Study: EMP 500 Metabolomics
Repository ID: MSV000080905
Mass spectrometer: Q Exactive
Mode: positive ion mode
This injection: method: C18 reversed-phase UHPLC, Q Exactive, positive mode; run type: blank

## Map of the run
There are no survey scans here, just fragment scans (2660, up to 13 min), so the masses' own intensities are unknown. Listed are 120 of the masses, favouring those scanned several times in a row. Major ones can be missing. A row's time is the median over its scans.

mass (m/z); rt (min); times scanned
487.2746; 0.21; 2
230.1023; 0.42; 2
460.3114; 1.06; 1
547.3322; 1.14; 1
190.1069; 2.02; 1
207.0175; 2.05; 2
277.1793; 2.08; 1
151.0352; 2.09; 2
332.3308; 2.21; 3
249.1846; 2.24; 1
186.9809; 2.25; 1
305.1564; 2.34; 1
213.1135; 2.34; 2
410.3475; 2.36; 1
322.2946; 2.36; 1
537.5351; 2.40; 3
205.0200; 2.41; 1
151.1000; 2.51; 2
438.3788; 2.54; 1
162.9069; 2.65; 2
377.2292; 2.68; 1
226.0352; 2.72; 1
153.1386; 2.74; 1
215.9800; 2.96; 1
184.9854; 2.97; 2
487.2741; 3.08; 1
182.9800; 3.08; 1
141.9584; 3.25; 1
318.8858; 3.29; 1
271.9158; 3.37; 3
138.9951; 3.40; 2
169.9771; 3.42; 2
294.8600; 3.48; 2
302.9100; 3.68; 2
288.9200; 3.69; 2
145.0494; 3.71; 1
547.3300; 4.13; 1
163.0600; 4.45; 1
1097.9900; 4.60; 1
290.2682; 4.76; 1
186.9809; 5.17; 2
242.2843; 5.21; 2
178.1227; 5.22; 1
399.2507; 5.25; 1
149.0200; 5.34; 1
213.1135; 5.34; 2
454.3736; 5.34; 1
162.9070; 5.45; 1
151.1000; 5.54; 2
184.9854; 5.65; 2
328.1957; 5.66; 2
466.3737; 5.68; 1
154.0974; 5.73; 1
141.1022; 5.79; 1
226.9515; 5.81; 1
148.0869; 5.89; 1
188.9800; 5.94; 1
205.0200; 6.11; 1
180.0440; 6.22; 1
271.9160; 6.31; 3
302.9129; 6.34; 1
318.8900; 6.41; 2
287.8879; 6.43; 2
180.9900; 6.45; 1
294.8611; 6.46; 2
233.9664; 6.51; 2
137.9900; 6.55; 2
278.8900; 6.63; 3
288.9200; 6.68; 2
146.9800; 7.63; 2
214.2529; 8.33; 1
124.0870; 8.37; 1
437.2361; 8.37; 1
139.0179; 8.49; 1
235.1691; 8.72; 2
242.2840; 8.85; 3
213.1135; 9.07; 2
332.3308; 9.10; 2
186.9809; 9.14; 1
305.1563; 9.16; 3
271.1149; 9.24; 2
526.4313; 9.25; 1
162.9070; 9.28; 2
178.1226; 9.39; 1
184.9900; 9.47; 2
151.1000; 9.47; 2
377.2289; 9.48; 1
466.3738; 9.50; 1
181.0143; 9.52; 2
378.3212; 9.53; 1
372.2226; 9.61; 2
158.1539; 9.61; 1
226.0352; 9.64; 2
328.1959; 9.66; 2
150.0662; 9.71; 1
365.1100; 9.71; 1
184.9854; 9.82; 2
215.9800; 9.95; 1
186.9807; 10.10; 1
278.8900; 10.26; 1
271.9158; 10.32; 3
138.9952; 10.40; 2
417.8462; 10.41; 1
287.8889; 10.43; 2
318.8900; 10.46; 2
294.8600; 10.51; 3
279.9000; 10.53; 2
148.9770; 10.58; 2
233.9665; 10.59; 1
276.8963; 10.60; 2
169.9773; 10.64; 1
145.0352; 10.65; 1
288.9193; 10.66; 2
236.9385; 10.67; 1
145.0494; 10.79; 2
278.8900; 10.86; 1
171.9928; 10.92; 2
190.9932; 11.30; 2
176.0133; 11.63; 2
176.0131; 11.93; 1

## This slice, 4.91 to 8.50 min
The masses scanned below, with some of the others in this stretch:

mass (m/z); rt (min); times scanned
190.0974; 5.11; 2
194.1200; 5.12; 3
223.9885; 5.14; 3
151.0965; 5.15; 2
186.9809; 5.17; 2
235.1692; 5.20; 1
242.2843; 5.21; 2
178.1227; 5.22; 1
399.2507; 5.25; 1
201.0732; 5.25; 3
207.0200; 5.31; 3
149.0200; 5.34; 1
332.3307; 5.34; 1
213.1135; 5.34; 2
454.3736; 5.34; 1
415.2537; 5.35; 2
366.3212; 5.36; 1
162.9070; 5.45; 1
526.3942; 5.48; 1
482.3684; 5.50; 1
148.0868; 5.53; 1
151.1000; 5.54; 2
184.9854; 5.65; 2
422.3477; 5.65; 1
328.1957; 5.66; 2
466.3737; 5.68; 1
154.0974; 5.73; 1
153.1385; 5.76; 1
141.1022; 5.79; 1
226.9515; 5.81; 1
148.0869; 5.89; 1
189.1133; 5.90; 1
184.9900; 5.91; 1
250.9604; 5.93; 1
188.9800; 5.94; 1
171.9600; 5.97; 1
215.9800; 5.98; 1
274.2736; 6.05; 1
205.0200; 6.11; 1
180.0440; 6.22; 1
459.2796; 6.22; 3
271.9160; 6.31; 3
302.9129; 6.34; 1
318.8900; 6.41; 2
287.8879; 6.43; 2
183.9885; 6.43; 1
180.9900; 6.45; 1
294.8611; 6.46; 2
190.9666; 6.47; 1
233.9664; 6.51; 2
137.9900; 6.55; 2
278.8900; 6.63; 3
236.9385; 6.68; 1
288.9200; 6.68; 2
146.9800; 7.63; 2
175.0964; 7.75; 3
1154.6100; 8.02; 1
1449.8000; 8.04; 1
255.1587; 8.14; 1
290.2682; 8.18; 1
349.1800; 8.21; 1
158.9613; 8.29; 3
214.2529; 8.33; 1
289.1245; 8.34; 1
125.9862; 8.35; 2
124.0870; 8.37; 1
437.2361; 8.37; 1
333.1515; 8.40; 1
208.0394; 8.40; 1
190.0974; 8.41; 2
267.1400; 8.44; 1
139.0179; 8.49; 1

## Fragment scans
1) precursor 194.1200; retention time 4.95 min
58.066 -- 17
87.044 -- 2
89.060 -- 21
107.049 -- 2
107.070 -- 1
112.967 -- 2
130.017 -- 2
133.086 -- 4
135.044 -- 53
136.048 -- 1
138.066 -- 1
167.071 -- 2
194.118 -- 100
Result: Ion C11H16NO2+, likely [M+H]+ of C11H15NO2; structure open. (p = 0.83).
Possible structures for C11H15NO2 [M+H]+ (probability): Butyl 4-aminobenzoate, CCCCOC(=O)c1ccc(N)cc1 (20%) | pentyl pyridine-4-carboxylate, CCCCCOC(=O)c1ccncc1 (4%) | not listed (76%)

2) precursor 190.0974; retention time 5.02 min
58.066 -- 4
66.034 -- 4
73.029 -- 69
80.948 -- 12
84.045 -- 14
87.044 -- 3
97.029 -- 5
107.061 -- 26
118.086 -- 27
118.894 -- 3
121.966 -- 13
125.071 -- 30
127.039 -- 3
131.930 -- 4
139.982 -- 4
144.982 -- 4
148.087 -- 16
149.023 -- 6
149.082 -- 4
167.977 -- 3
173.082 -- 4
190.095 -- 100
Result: Losses from the precursor: C2H2O to 148.087. Small ions: 107.061 C6H7N2+, 84.045 C4H6NO+, 66.034 C4H4N+, 58.066 C3H8N+. Commonly read as 84.045 (glutamate or glutamine fragment), though other structures fit. No confident formula. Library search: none.

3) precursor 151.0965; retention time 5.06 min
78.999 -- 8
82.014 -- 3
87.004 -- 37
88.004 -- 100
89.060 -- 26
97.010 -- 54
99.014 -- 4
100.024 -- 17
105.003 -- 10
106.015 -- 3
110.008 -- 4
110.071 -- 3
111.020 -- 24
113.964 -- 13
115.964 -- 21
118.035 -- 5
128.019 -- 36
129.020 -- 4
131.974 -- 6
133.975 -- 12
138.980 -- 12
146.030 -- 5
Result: Composition C6H15O4+; not identified further. Some main peaks are unassigned, so the spectrum may be mixed.

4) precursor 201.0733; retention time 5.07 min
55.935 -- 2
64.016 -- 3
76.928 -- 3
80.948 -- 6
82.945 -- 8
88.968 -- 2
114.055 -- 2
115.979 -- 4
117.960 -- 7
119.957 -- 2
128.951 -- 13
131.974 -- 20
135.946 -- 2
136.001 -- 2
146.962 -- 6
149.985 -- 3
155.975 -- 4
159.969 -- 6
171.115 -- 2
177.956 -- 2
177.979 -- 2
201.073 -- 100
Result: Reads as inorganic or metal-containing ion. This scan alone may not settle the call. (p = 0.78)

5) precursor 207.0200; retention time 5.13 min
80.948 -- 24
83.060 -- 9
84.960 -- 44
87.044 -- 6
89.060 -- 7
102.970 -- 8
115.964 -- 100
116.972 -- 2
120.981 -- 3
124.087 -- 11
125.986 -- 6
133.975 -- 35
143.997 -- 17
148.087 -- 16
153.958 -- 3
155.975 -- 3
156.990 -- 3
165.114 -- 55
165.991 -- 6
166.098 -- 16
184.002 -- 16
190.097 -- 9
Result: No confident formula. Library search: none.

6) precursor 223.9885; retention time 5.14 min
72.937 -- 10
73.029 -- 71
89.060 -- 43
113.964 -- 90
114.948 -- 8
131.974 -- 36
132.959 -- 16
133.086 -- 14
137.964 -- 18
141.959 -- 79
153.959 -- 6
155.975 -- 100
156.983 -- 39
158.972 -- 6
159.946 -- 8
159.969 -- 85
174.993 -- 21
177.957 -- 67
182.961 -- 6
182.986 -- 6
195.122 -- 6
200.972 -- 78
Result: Reads as inorganic or metal-containing ion. (p = 0.80)

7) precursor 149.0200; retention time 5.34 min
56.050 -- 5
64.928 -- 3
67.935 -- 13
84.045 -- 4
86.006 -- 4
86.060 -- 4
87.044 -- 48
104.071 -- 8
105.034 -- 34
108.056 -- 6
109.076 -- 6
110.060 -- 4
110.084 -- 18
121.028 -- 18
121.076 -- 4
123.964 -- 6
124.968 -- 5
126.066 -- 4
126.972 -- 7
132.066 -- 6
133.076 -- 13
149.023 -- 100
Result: No confident formula. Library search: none.

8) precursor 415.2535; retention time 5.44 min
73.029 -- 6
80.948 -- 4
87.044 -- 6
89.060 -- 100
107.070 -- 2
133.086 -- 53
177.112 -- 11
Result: [M+H]+ of C18H38O10, probably Nonaethylene glycol, OCCOCCOCCOCCOCCOCCOCCOCCOCCO. (p = 0.71). Class: Organooxygen compounds.
Possible structures for C18H38O10 [M+H]+ (probability): Nonaethylene glycol, OCCOCCOCCOCCOCCOCCOCCOCCOCCO (71%) | not listed (29%)

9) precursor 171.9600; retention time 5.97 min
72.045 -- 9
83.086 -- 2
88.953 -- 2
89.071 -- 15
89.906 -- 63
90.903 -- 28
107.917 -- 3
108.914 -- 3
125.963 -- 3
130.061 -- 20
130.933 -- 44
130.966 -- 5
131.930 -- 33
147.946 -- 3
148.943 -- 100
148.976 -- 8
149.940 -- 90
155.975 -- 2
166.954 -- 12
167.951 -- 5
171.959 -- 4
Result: Reads as inorganic or metal-containing ion. (p = 0.80)

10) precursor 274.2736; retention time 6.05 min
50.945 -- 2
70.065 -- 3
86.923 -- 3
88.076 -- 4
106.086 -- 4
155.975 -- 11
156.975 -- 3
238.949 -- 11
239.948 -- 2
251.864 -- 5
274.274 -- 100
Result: Best ion formula, uncertain: C16H36NO2+.

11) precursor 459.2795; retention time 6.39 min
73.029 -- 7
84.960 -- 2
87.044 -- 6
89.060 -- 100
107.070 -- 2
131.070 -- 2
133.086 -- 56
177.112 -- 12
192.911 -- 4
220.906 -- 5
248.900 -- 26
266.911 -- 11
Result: [M+H]+ of C20H42O11, probably decaethylene glycol, OCCOCCOCCOCCOCCOCCOCCOCCOCCOCCO. (p = 0.90).
Possible structures for C20H42O11 [M+H]+ (probability): decaethylene glycol, OCCOCCOCCOCCOCCOCCOCCOCCOCCOCCO (90%) | not listed (10%)

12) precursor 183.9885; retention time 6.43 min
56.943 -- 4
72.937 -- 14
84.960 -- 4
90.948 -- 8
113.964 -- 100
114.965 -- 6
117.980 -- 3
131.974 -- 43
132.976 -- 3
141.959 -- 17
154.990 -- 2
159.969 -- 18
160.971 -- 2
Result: Reads as inorganic or metal-containing ion. (p = 0.80)

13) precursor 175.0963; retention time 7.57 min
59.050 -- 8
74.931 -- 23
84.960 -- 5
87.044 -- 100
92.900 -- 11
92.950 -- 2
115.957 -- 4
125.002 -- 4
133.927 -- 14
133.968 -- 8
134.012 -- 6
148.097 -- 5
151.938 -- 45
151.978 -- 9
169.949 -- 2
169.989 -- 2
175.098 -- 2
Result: Ion C8H15O4+, likely [M+H]+ of C8H14O4; structure open. (p = 0.73).
Possible structures for C8H14O4 [M+H]+ (probability): Fructone, CCOC(=O)CC1(C)OCCO1 (18%) | propyl 1,4-dioxane-2-carboxylate, CCCOC(=O)C1COCCO1 (13%) | propan-2-yl 1,4-dioxane-2-carboxylate, CC(C)OC(=O)C1COCCO1 (4%) | not listed (65%)

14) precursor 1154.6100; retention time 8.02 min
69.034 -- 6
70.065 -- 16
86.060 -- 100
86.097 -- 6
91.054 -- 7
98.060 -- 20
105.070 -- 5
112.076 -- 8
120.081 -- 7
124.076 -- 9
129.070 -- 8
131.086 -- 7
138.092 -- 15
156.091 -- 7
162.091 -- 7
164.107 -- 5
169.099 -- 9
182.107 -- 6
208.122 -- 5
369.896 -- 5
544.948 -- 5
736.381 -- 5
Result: Small ions: 138.092 C8H12NO+, 131.086 C10H11+, 129.070 C10H9+, 86.060 C4H8NO+, 70.065 C4H8N+. Commonly read as 70.065 (proline immonium), though other structures fit. No confident formula. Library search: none.

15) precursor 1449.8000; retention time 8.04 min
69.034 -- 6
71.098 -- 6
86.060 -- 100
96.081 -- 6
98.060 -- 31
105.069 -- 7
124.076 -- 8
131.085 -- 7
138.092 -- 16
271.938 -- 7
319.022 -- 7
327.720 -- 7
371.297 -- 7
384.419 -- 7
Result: Small ions: 138.092 C8H12NO+, 131.085 C10H11+, 105.069 C8H9+, 96.081 C6H10N+, 86.060 C4H8NO+. No confident formula. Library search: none.

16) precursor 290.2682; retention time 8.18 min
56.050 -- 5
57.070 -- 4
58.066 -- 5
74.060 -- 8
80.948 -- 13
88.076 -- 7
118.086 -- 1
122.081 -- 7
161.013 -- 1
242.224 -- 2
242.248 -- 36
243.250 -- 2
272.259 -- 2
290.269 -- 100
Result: [M+H]+ of C16H35NO3; a weak lead is N,N-bis(2-hydroxyethyl)dodecan-1-amine oxide, CCCCCCCCCCCC[N+]([O-])(CCO)CCO or something close to it. (p = 0.51). Class: Organonitrogen compounds.
Possible structures for C16H35NO3 [M+H]+ (probability): N,N-bis(2-hydroxyethyl)dodecan-1-amine oxide, CCCCCCCCCCCC[N+]([O-])(CCO)CCO (30%) | not listed (70%)

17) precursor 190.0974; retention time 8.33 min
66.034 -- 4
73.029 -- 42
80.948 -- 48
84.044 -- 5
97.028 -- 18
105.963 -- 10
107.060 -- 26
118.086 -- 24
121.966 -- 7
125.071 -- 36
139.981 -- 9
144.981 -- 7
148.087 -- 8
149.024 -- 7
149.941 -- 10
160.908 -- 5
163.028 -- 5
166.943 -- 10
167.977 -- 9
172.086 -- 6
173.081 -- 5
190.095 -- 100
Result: Losses from the precursor: C2H2O to 148.087. Small ions: 107.060 C6H7N2+, 84.044 C4H6NO+, 66.034 C4H4N+. No confident formula. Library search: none.

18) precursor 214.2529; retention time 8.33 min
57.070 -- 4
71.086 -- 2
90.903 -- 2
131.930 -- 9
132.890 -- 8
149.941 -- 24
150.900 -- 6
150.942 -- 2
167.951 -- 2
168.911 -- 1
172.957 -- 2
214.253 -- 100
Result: Best ion formula, uncertain: C14H32N+.

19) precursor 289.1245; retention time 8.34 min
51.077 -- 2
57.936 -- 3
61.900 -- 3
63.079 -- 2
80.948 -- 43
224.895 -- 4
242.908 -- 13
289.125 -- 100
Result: Composition C11H22NaO7+; not identified further. This ion alone may not settle the call.

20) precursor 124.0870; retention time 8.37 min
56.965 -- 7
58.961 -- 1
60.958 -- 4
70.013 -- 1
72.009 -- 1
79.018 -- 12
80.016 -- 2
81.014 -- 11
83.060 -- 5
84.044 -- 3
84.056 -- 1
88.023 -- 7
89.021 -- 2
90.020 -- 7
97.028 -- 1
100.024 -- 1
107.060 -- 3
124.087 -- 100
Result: Losses from the precursor: NH3 to 107.060. Composition C6H10N3+; not identified further.

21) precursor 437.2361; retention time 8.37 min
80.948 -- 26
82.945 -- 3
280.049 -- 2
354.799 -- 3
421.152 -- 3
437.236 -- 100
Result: Composition C18H38NaO10+; not identified further. This ion alone may not settle the call.

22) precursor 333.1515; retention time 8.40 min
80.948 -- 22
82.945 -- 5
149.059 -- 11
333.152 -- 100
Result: Composition C13H26NaO8+; not identified further. This ion alone may not settle the call.

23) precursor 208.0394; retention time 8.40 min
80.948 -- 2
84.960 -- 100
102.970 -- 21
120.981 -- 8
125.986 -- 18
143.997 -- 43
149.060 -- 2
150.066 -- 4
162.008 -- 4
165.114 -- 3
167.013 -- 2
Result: Reads as calcium adduct ion (CaC7H10N3O2+). (p = 0.80)

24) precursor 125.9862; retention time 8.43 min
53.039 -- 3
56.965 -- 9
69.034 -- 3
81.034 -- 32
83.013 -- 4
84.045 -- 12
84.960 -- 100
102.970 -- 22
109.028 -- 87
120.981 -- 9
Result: Reads as inorganic or metal-containing ion. (p = 0.80)

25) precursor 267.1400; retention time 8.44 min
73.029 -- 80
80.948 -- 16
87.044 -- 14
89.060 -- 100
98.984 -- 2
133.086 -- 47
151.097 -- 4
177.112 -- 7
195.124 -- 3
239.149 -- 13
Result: Small ions: 89.060 C4H9O2+, 87.044 C4H7O2+, 73.029 C3H5O2+. Commonly read as 89.060 (polyethylene glycol unit), though other structures fit. No confident formula. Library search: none.

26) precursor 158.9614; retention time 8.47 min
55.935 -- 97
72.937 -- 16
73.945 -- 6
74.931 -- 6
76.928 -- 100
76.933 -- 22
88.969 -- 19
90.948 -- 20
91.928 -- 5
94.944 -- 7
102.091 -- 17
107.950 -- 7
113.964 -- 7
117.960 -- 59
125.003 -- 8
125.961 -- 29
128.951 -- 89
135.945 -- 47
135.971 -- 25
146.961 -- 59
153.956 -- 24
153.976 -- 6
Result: Reads as salt cluster ion. (p = 0.80)

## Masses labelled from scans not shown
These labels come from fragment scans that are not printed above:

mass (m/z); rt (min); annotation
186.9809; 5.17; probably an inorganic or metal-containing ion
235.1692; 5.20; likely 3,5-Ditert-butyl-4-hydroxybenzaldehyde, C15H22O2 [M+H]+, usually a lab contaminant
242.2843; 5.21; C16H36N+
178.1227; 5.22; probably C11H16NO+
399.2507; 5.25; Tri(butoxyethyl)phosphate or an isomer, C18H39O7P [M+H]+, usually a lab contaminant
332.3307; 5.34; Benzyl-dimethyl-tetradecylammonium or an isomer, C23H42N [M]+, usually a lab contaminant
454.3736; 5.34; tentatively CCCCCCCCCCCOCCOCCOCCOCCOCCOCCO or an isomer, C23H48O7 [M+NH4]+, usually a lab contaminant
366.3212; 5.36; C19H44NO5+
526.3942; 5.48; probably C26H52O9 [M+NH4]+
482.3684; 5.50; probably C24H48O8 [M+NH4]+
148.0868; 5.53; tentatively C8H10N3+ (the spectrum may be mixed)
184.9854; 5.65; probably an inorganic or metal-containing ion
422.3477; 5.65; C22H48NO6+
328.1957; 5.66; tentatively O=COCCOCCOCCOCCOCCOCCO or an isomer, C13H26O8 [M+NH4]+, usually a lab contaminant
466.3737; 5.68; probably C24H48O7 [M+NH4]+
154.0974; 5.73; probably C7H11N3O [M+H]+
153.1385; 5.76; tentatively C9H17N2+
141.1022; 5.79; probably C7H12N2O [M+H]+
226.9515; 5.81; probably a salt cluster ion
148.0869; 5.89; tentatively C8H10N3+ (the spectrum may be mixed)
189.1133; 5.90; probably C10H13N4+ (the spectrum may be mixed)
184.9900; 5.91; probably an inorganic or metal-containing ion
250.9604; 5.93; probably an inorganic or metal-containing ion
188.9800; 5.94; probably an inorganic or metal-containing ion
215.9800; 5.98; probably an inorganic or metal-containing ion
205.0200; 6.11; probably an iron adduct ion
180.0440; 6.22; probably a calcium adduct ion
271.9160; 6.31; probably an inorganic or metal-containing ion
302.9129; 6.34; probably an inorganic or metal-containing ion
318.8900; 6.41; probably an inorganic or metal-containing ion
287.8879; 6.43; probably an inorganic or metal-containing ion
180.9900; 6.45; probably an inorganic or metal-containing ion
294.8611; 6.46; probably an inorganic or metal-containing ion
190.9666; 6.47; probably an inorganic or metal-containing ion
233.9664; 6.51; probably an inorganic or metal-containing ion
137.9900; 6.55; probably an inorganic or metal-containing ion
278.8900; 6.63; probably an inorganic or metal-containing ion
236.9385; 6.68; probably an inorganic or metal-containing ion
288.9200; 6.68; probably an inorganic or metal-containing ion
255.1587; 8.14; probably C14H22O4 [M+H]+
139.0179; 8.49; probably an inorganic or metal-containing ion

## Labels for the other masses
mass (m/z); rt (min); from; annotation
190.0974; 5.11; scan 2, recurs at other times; not assigned (perhaps background, or a peak's tail)
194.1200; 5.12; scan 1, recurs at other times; probably C11H15NO2 [M+H]+ (perhaps background, or a peak's tail)
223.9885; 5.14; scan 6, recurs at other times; probably an inorganic or metal-containing ion (perhaps background, or a peak's tail)
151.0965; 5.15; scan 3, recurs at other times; probably C6H15O4+ (the spectrum may be mixed) (perhaps background, or a peak's tail)
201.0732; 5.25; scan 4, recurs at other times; probably an inorganic or metal-containing ion (perhaps background, or a peak's tail)
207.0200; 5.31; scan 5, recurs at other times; not assigned (perhaps background, or a peak's tail)
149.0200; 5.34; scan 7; not assigned
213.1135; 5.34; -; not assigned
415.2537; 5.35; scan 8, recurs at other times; likely Nonaethylene glycol, C18H38O10 [M+H]+, usually a lab contaminant (perhaps background, or a peak's tail)
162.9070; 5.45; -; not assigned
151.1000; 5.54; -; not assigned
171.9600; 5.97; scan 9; probably an inorganic or metal-containing ion
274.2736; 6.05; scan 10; tentatively C16H36NO2+
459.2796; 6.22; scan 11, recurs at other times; likely decaethylene glycol, C20H42O11 [M+H]+, usually a lab contaminant (perhaps background, or a peak's tail)
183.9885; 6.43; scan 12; probably an inorganic or metal-containing ion
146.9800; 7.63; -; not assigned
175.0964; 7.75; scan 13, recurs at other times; probably C8H14O4 [M+H]+ (perhaps background, or a peak's tail)
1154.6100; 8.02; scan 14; not assigned
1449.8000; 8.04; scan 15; not assigned
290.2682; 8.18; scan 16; tentatively N,N-bis(2-hydroxyethyl)dodecan-1-amine oxide or an isomer, C16H35NO3 [M+H]+, usually a lab contaminant
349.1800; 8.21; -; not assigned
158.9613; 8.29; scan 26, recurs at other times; probably a salt cluster ion (perhaps background, or a peak's tail)
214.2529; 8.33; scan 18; tentatively C14H32N+
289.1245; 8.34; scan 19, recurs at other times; probably C11H22NaO7+ (perhaps background, or a peak's tail)
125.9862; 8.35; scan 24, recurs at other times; probably an inorganic or metal-containing ion (perhaps background, or a peak's tail)
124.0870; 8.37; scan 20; probably C6H10N3+
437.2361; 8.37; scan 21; probably C18H38NaO10+
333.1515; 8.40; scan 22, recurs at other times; probably C13H26NaO8+ (perhaps background, or a peak's tail)
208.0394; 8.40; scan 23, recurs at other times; probably a calcium adduct ion (perhaps background, or a peak's tail)
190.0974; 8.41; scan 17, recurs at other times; not assigned (perhaps background, or a peak's tail)
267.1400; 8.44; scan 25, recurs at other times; not assigned (perhaps background, or a peak's tail)